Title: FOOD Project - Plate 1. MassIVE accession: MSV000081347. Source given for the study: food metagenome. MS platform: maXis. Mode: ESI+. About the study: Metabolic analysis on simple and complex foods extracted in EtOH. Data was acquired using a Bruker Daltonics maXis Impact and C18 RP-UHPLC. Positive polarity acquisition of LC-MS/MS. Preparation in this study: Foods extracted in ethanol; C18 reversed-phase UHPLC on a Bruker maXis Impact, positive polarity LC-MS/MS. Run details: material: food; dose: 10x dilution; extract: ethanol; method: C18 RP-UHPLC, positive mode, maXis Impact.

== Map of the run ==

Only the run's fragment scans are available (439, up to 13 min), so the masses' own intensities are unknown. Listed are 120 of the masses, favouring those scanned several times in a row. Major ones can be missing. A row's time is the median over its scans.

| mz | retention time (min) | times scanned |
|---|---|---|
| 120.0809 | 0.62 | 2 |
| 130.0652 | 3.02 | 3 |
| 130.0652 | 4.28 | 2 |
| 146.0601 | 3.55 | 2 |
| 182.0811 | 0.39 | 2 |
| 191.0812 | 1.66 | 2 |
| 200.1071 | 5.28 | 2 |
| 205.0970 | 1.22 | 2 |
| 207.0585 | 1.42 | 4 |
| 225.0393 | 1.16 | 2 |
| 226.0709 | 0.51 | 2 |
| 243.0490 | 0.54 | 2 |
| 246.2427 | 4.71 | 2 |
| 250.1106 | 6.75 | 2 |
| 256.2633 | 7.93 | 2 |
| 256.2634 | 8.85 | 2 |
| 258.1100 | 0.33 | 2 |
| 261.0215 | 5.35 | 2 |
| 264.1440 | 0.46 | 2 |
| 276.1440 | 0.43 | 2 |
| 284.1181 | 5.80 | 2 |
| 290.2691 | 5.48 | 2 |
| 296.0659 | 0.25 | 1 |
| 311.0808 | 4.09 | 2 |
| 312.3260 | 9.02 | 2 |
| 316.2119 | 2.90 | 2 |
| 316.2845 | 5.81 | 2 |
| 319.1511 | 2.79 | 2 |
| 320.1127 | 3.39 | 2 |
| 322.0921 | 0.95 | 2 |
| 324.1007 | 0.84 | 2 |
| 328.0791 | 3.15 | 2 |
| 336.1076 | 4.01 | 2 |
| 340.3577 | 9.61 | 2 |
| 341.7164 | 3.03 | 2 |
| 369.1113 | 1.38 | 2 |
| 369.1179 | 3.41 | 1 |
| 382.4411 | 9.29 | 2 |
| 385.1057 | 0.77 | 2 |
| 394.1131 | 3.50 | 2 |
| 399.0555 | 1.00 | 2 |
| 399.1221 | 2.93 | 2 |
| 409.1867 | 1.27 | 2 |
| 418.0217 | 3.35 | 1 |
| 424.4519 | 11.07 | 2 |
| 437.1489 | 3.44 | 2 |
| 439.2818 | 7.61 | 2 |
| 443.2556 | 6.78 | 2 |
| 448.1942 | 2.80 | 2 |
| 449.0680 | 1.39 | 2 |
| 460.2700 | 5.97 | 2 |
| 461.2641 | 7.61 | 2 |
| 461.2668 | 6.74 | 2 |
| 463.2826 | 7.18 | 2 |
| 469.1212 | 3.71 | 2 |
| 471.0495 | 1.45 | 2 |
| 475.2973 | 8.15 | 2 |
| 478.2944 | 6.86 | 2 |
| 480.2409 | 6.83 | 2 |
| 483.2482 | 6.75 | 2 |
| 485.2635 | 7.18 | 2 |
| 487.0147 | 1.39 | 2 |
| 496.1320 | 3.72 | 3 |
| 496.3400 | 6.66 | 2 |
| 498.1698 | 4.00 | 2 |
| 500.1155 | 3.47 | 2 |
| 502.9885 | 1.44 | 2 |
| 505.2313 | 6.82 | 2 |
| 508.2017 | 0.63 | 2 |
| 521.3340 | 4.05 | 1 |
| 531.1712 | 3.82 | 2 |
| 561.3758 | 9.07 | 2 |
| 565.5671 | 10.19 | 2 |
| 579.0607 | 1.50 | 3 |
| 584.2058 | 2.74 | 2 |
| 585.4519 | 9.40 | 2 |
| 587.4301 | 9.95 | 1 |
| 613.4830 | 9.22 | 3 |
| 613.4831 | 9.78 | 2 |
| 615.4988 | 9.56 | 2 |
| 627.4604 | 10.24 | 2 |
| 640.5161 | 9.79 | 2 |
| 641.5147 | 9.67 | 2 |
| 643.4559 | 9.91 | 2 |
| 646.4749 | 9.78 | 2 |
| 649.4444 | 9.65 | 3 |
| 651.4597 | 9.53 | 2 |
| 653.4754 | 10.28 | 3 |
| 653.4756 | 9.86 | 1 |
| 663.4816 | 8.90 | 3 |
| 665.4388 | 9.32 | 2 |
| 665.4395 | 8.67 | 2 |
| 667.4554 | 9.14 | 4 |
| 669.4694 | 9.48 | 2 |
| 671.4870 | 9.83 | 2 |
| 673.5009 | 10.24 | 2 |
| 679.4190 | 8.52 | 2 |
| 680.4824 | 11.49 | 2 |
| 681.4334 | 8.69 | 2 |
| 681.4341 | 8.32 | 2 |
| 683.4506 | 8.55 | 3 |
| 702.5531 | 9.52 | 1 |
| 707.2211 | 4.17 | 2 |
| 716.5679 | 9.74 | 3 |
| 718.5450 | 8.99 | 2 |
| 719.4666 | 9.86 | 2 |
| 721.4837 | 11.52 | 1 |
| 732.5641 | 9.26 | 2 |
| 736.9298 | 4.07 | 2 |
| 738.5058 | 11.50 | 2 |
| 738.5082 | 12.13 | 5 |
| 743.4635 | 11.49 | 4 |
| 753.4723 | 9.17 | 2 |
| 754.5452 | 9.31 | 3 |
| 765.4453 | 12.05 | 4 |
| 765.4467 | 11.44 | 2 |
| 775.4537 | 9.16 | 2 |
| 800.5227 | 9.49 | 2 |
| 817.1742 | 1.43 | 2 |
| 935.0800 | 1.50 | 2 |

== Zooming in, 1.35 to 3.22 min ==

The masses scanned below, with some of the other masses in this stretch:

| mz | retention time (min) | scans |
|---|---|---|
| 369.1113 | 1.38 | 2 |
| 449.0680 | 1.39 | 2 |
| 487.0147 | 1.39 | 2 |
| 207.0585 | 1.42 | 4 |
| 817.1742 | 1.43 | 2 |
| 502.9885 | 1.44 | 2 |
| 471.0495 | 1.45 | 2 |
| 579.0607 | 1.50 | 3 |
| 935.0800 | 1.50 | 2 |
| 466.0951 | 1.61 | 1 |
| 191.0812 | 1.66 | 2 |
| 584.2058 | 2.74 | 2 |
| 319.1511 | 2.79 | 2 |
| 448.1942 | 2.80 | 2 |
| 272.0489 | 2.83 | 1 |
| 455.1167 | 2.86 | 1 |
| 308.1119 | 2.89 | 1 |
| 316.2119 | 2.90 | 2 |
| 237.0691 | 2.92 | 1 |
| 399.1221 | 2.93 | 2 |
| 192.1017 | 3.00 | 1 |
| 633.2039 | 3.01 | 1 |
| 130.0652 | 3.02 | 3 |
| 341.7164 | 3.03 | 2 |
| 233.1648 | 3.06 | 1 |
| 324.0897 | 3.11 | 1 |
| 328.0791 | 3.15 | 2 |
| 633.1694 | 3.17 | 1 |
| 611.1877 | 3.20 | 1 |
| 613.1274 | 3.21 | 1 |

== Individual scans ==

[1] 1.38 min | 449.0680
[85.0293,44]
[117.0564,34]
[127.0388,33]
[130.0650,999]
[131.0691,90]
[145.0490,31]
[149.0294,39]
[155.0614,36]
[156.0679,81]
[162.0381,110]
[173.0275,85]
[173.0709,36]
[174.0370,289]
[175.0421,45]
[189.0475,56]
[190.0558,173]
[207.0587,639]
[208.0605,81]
Neutral formula C16H20N2O9S2 ([M+H]+); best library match Indolylmethyl glucosinolate, SMILES O=S(=O)(O)ON=C(Cc1c[nH]c2ccccc12)SC1OC(CO)C(O)C(O)C1O. (Organic oxygen compounds / Organooxygen compounds).
Assigned peaks: 85.0293 = C4H5O2+ | 127.0388 = C6H7O3+ | 130.0650 = C9H8N+ indolylmethyl (quinolinium) | 145.0490 = C6H9O4+ | 155.0614 = C10H7N2+ | 162.0381 = C9H8NS+ | 173.0275 = C7H9O3S+ | 173.0709 = C10H9N2O+ | 174.0370 = C10H8NS+ | 189.0475 = C10H9N2S+ | 190.0558 = C10H10N2S+• | 207.0587 = C10H11N2OS+

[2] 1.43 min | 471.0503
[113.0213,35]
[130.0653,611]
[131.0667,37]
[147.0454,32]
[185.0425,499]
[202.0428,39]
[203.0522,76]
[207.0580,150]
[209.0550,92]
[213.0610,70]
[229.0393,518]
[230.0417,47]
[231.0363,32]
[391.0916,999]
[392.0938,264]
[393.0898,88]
Elutes with scan 1, and the two masses fit one molecule, C16H20N2O9S2, as [M+H]+ there and [M+Na]+ here. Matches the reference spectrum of Indolylmethyl glucosinolate. Formula C16H20N2O9S2, ion [M+Na]+, structure O=S(=O)(O)ON=C(Cc1c[nH]c2ccccc12)SC1OC(CO)C(O)C(O)C1O. (Organic oxygen compounds / Organooxygen compounds).
Assigned peaks: 113.0213 = C3H6NaO3+ | 130.0653 = C9H8N+ indolylmethyl (quinolinium) | 209.0550 = C9H9N2O4+

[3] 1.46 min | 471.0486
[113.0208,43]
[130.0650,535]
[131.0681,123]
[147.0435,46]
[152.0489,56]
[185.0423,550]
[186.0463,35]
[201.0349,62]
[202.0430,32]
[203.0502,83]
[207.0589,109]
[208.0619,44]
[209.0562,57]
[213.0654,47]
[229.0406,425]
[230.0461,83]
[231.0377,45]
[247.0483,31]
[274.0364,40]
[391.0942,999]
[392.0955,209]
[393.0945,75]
Comes out with scan 1, and the two masses fit one molecule, C16H20N2O9S2, as [M+H]+ there and [M+Na]+ here. Putatively Indolylmethyl glucosinolate (C16H20N2O9S2, [M+Na]+): O=S(=O)(O)ON=C(Cc1c[nH]c2ccccc12)SC1OC(CO)C(O)C(O)C1O. (Organic oxygen compounds > Organooxygen compounds).
Assigned peaks: 113.0208 = C3H6NaO3+ | 130.0650 = C9H8N+ indolylmethyl (quinolinium) | 152.0489 = C11H6N+ | 209.0562 = C9H9N2O4+ | 213.0654 = C12H9N2O2+ | 391.0942 = C16H20N2NaO6S+ loss of SO3

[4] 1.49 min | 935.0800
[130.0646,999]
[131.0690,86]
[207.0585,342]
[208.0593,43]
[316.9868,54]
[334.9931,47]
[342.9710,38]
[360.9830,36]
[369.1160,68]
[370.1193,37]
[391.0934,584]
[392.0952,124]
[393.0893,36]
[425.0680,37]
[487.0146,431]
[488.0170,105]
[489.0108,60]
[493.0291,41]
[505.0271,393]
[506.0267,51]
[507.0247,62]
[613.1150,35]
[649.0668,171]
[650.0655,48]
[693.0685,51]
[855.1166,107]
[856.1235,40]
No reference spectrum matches. No formula scored well. Neutral losses: HPO3 to 855.1166. By mass alone: 130.0646 C9H8N+. Possible markers: 130.0646 (indole methylene).

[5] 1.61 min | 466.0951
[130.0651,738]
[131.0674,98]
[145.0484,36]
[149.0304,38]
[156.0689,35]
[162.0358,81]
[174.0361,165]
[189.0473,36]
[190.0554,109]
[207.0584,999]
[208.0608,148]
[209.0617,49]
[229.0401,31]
C16H20N2O9S2, seen as [M+NH4]+. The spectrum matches Indolylmethyl glucosinolate, O=S(=O)(O)ON=C(Cc1c[nH]c2ccccc12)SC1OC(CO)C(O)C(O)C1O (MSI level 2). Class: Organooxygen compounds.
Assigned peaks: 130.0651 = C9H8N+ indolylmethyl (quinolinium) | 189.0473 = C10H9N2S+ | 190.0554 = C10H10N2S+• | 207.0584 = C10H11N2OS+

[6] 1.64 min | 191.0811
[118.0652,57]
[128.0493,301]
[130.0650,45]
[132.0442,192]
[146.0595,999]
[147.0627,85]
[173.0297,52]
Ion C10H11N2O2+, likely [M+H]+ of C10H10N2O2; structure open. Estimated probability 0.84.
Assigned peaks: 118.0652 = C8H8N+ loss of C2H3NO2 | 128.0493 = C9H6N+ loss of CH5NO2 | 130.0650 = C9H8N+ loss of CH3NO2 | 132.0442 = C8H6NO+ loss of C2H5NO | 146.0595 = C9H8NO+ loss of CH3NO

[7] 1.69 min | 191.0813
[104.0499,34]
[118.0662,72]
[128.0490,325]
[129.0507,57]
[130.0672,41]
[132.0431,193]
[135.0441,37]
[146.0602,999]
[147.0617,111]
Ion C10H11N2O2+, likely [M+H]+ of C10H10N2O2; structure open. Estimated probability 0.84.
Assigned peaks: 128.0490 = C9H6N+ loss of CH5NO2 | 146.0602 = C9H8NO+ loss of CH3NO

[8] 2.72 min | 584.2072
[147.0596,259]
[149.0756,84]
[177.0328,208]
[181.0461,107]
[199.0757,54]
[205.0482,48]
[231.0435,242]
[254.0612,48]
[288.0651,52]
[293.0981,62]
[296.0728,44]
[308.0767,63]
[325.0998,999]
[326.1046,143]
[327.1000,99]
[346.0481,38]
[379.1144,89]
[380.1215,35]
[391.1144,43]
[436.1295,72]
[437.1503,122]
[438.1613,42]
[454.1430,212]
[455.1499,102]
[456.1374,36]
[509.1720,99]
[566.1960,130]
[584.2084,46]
Best ion formula, uncertain: C21H38N5O10S2+. Estimated probability 0.52.
Assigned peaks: 147.0596 = C5H11N2OS+ | 454.1430 = C15H28N5O7S2+ loss of C6H10O3 | 509.1720 = C19H33N4O8S2+ loss of C2H5NO2 | 566.1960 = C21H36N5O9S2+ loss of H2O | 584.2084 = C21H38N5O10S2+ precursor

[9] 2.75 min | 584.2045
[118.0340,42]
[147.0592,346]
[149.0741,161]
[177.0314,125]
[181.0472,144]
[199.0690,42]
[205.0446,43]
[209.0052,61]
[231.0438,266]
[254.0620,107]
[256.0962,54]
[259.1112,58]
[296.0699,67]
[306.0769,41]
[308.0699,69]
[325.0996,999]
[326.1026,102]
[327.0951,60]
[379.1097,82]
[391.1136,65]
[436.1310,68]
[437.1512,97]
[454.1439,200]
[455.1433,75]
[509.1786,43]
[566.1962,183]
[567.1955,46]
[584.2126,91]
Best ion formula, uncertain: C21H38N5O10S2+. Estimated probability 0.52.
Assigned peaks: 147.0592 = C5H11N2OS+ | 149.0741 = C5H13N2OS+ | 181.0472 = C5H13N2OS2+ | 199.0690 = C4H15N4OS2+ | 327.0951 = C13H19N4O2S2+ | 566.1962 = C21H36N5O9S2+ loss of H2O

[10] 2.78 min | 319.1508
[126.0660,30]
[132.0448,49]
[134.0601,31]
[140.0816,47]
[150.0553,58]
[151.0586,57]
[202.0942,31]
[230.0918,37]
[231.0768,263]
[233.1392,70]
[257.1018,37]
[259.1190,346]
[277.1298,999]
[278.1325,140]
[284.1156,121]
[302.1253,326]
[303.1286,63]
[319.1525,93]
Best ion formula, uncertain: C14H19N6O3+. Estimated probability 0.77.
Assigned peaks: 132.0448 = C8H6NO+ loss of C6H13N5O2 | 140.0816 = C6H10N3O+ loss of C8H9N3O2 | 150.0553 = C8H8NO2+ loss of C6H11N5O | 231.0768 = C12H11N2O3+ loss of C2H8N4 | 233.1392 = C12H17N4O+ loss of C2H2N2O2 | 259.1190 = C13H15N4O2+ loss of CH4N2O | 277.1298 = C13H17N4O3+ loss of CH2N2 | 302.1253 = C14H16N5O3+ loss of NH3 | 319.1525 = C14H19N6O3+ precursor

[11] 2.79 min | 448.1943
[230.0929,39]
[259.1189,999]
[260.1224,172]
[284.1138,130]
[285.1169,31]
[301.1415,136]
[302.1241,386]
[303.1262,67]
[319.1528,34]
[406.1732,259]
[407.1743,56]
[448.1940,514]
Tentatively NC1=NC2NCC(CNc3ccc(C(=O)NC(CCC(=O)O)C(=O)O)cc3)NC2C(=O)N1 (C19H25N7O6, [M+H]+). Estimated probability 0.59. Likely class: Carboxylic acids and derivatives.
Assigned peaks: 259.1189 = C13H15N4O2+ loss of C6H11N3O4 | 301.1415 = C14H17N6O2+ loss of C5H9NO4 | 302.1241 = C14H16N5O3+ loss of C5H10N2O3 | 406.1732 = C18H24N5O6+ loss of CH2N2 | 448.1940 = C19H26N7O6+ precursor
Chance of each structure for C19H25N7O6 [M+H]+: NC1=NC2NCC(CNc3ccc(C(=O)NC(CCC(=O)O)C(=O)O)cc3)NC2C(=O)N1, p=59% | not listed, p=41%

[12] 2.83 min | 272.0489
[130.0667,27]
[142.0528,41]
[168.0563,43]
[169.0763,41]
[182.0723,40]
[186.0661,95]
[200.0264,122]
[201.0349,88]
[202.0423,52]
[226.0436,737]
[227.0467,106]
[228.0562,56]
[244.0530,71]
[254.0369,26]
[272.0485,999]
Likely O=C(O)C1CSc2ncc3c4ccccc4nc-3n21 (C13H9N3O2S, [M+H]+). Estimated probability 0.75.
Assigned peaks: 168.0563 = C10H6N3+ loss of C3H4O2S | 169.0763 = C11H9N2+ loss of C2HNO2S | 186.0661 = C10H8N3O+ loss of C3H2OS | 201.0349 = C10H7N3S+• | 226.0436 = C12H8N3S+ loss of CH2O2 | 244.0530 = C12H10N3OS+ loss of CO | 272.0485 = C13H10N3O2S+ precursor
Chance of each structure for C13H9N3O2S [M+H]+: O=C(O)C1CSc2ncc3c4ccccc4nc-3n21, p=75% | not listed, p=25%

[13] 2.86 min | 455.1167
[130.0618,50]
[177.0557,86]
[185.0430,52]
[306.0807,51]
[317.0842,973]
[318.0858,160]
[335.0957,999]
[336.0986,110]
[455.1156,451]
Ion C18H24NaO12+, likely [M+Na]+ of C18H24O12; structure open. Estimated probability 0.97. Likely class: Organooxygen compounds.
Assigned peaks: 185.0430 = C6H10NaO5+ | 317.0842 = C11H18NaO9+ loss of C7H6O3 | 335.0957 = C11H20NaO10+ loss of C7H4O2 | 455.1156 = C18H24NaO12+ precursor
Chance of each structure for C18H24O12 [M+Na]+: O=C(OC1OC(COC2OCC(O)C(O)C2O)C(O)C(O)C1O)c1ccccc1O (in silico), p=14% | O=C(O)c1ccccc1OC1OC(COC2OCC(O)C(O)C2O)C(O)C(O)C1O (in silico), p=6% | not listed, p=80%

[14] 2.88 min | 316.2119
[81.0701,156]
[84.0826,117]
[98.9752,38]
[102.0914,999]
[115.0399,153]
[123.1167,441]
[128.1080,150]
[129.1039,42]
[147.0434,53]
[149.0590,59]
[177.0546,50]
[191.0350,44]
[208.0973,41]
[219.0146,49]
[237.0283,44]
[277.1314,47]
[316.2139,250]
Tentatively COC(=O)CCC(=O)OCCN1C(C)(C)CC(O)CC1(C)C (C16H29NO5, [M+H]+). A better scan would help confirm this. Estimated probability 0.59.
Assigned peaks: 81.0701 = C6H9+ | 102.0914 = C5H12NO+ | 115.0399 = C5H7O3+ | 123.1167 = C9H15+ loss of C7H15NO5 | 128.1080 = C7H14NO+ loss of C9H16O4 | 147.0434 = C9H7O2+ | 149.0590 = C9H9O2+ | 316.2139 = C16H30NO5+ precursor
Chance of each structure for C16H29NO5 [M+H]+: COC(=O)CCC(=O)OCCN1C(C)(C)CC(O)CC1(C)C, p=59% | C=C(CC(=O)OC)OOCCN1C(C)(C)CC(O)CC1(C)C, p=5% | COC(=O)CCC(=O)OCCN1C(C)(C)CCC(O)C1(C)C, p=3% | not listed, p=33%

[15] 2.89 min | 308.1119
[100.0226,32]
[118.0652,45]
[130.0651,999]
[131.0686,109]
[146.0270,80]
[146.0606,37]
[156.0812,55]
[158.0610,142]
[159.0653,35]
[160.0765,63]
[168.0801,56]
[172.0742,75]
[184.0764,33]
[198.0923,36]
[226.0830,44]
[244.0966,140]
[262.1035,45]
Ion C15H18NO6+, likely [M+H]+ of C15H17NO6; structure open. Estimated probability 0.97.
Assigned peaks: 118.0652 = C8H8N+ loss of C7H10O6 | 130.0651 = C9H8N+ loss of C6H10O6 | 156.0812 = C11H10N+ loss of C4H8O6 | 158.0610 = C10H8NO+ loss of C5H10O5 | 160.0765 = C10H10NO+ loss of C5H8O5 | 168.0801 = C12H10N+ loss of C3H8O6 | 244.0966 = C14H14NO3+ loss of CH2O2 + H2O

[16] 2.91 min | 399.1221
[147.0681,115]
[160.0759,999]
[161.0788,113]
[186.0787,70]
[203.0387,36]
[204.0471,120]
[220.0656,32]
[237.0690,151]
Ion C17H23N2O7S+, likely [M+H]+ of C17H22N2O7S; structure open. Estimated probability 0.98.
Assigned peaks: 147.0681 = C9H9NO+• | 160.0759 = C10H10NO+ | 204.0471 = C11H10NOS+ loss of C6H13NO6 | 237.0690 = C11H13N2O2S+ loss of C6H10O5
Chance of each structure for C17H22N2O7S [M+H]+: COc1cccc2[nH]cc(CC(=NO)SC3OC(CO)C(O)C(O)C3O)c12, p=49% | not listed, p=51%

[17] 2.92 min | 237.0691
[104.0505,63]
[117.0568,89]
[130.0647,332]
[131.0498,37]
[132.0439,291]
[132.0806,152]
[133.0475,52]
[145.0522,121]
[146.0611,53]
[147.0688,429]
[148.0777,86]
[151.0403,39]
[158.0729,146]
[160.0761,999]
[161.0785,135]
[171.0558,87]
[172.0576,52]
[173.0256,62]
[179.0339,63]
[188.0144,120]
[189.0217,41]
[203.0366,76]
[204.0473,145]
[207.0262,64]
Ion C11H13N2O2S+, likely [M+H]+ of C11H12N2O2S; structure open. Estimated probability 0.97. Likely class: Indoles and derivatives.
Assigned peaks: 130.0647 = C9H8N+ loss of C2H5NO2S | 132.0439 = C8H6NO+ loss of C3H7NOS | 132.0806 = C9H10N+ loss of C2H3NO2S | 145.0522 = C9H7NO+• | 146.0611 = C9H8NO+ loss of C2H5NOS | 147.0688 = C9H9NO+• | 158.0729 = C11H10O+• | 160.0761 = C10H10NO+ loss of CH3NOS | 171.0558 = C10H7N2O+

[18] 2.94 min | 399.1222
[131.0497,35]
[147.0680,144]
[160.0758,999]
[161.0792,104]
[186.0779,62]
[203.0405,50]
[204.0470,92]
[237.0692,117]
Ion C17H23N2O7S+, likely [M+H]+ of C17H22N2O7S; structure open. Estimated probability 0.97.
Assigned peaks: 147.0680 = C9H9NO+• | 160.0758 = C10H10NO+ | 204.0470 = C11H10NOS+ loss of C6H13NO6 | 237.0692 = C11H13N2O2S+ loss of C6H10O5
Chance of each structure for C17H22N2O7S [M+H]+: COc1cccc2[nH]cc(CC(=NO)SC3OC(CO)C(O)C(O)C3O)c12, p=49% | not listed, p=51%

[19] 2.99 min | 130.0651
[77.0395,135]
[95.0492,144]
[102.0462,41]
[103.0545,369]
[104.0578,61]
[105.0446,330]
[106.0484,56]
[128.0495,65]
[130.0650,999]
[M+H]+ of Quinoline (C9H7N); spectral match. c1cccc2ncccc12 Ambiguous: Isoquinoline (c1ccc2cnccc2c1) fits too. Class: Organoheterocyclic compounds / Quinolines and derivatives.
Assigned peaks: 77.0395 = C6H5+ loss of C3H3N | 102.0462 = C8H6+• | 103.0545 = C8H7+ loss of HCN | 130.0650 = C9H8N+ precursor

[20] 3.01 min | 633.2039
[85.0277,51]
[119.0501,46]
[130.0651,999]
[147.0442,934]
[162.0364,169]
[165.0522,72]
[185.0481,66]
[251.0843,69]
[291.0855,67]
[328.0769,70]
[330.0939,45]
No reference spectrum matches. No formula scored well. By mass alone: 130.0651 C9H8N+, 85.0277 C4H5O2+. Possible markers: 130.0651 (indole methylene).

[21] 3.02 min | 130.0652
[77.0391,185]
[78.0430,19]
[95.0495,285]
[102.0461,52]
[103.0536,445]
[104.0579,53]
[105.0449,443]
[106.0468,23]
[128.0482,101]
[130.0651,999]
Putatively Quinoline (C9H7N, [M+H]+): c1ccc2ncccc2c1 Ambiguous: Isoquinoline (c1ccc2cnccc2c1) fits too. (Organoheterocyclic compounds > Quinolines and derivatives).
Assigned peaks: 77.0391 = C6H5+ loss of C3H3N | 102.0461 = C8H6+• | 103.0536 = C8H7+ loss of HCN | 130.0651 = C9H8N+ precursor

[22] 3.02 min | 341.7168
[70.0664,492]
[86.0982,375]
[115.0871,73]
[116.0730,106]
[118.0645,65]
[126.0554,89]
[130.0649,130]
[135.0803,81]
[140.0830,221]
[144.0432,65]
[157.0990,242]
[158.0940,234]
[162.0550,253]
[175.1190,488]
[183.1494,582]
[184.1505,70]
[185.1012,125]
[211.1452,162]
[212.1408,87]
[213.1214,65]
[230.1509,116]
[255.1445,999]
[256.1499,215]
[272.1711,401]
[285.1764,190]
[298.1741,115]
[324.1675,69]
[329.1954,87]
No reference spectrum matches. No formula scored well. By mass alone: 135.0803 C9H11O+, 130.0649 C9H8N+, 126.0554 C6H8NO2+, 118.0645 C8H8N+, 115.0871 C5H11N2O+.

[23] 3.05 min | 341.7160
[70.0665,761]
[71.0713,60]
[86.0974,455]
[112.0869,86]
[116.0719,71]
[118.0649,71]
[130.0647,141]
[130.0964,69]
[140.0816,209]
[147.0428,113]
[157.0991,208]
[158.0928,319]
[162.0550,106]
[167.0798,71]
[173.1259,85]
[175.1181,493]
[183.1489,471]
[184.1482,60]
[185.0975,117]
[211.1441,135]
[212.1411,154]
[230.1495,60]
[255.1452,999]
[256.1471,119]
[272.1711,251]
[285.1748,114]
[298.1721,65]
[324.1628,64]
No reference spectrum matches. No formula scored well. By mass alone: 140.0816 C6H10N3O+, 130.0647 C9H8N+, 118.0649 C8H8N+, 112.0869 C5H10N3+.

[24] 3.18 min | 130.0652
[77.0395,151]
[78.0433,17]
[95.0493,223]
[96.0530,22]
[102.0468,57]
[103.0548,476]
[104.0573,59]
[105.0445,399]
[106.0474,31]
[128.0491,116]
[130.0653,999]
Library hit: Quinoline; C9H7N; [M+H]+; c1cccc2ncccc12. The isomer Isoquinoline (c1ccc2cnccc2c1) fits about as well. Class: Organoheterocyclic compounds > Quinolines and derivatives.
Assigned peaks: 77.0395 = C6H5+ loss of C3H3N | 102.0468 = C8H6+• | 103.0548 = C8H7+ loss of HCN | 130.0653 = C9H8N+ precursor

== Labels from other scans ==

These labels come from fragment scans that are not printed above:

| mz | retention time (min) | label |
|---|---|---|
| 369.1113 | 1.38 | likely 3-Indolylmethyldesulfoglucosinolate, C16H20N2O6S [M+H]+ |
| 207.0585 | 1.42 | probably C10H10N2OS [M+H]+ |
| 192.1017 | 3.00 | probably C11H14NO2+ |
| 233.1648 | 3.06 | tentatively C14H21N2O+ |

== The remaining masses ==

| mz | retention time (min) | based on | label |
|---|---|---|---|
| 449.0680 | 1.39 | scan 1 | putatively Indolylmethyl glucosinolate, C16H20N2O9S2 [M+H]+ |
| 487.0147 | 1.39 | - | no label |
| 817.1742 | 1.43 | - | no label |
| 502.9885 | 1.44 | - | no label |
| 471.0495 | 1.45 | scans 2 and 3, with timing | probably [M+Na]+ of the molecule that gives 449.0680 (putatively Indolylmethyl glucosinolate) |
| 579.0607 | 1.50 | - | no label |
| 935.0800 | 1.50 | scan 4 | no label |
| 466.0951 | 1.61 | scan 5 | putatively Indolylmethyl glucosinolate, C16H20N2O9S2 [M+NH4]+ |
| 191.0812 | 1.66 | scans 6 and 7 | probably C10H10N2O2 [M+H]+ |
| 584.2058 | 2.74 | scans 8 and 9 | tentatively C21H38N5O10S2+ |
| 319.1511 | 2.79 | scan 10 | tentatively C14H19N6O3+ |
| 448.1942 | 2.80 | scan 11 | tentatively NC1=NC2NCC(CNc3ccc(C(=O)NC(CCC(=O)O)C(=O)O)cc3)NC2C(=O)N1, C19H25N7O6 [M+H]+ |
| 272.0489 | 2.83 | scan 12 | likely O=C(O)C1CSc2ncc3c4ccccc4nc-3n21, C13H9N3O2S [M+H]+ |
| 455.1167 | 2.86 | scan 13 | probably C18H24O12 [M+Na]+ |
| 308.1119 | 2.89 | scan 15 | probably C15H17NO6 [M+H]+ |
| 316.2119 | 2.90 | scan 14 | tentatively COC(=O)CCC(=O)OCCN1C(C)(C)CC(O)CC1(C)C, C16H29NO5 [M+H]+, usually a lab contaminant |
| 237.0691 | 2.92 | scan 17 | probably C11H12N2O2S [M+H]+ |
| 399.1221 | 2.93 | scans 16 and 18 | probably C17H22N2O7S [M+H]+ |
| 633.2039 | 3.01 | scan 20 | no label |
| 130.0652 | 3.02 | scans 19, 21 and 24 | putatively Quinoline or an isomer, C9H7N [M+H]+ |
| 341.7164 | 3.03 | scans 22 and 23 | no label |
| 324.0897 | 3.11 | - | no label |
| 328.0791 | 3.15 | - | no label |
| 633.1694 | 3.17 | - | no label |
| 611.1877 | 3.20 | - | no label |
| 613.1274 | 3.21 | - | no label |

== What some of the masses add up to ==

- At 1.39 min, 2 masses probably come from one molecule, putatively Indolylmethyl glucosinolate (C16H20N2O9S2): 449.0680 [M+H]+ and 471.0495 [M+Na]+.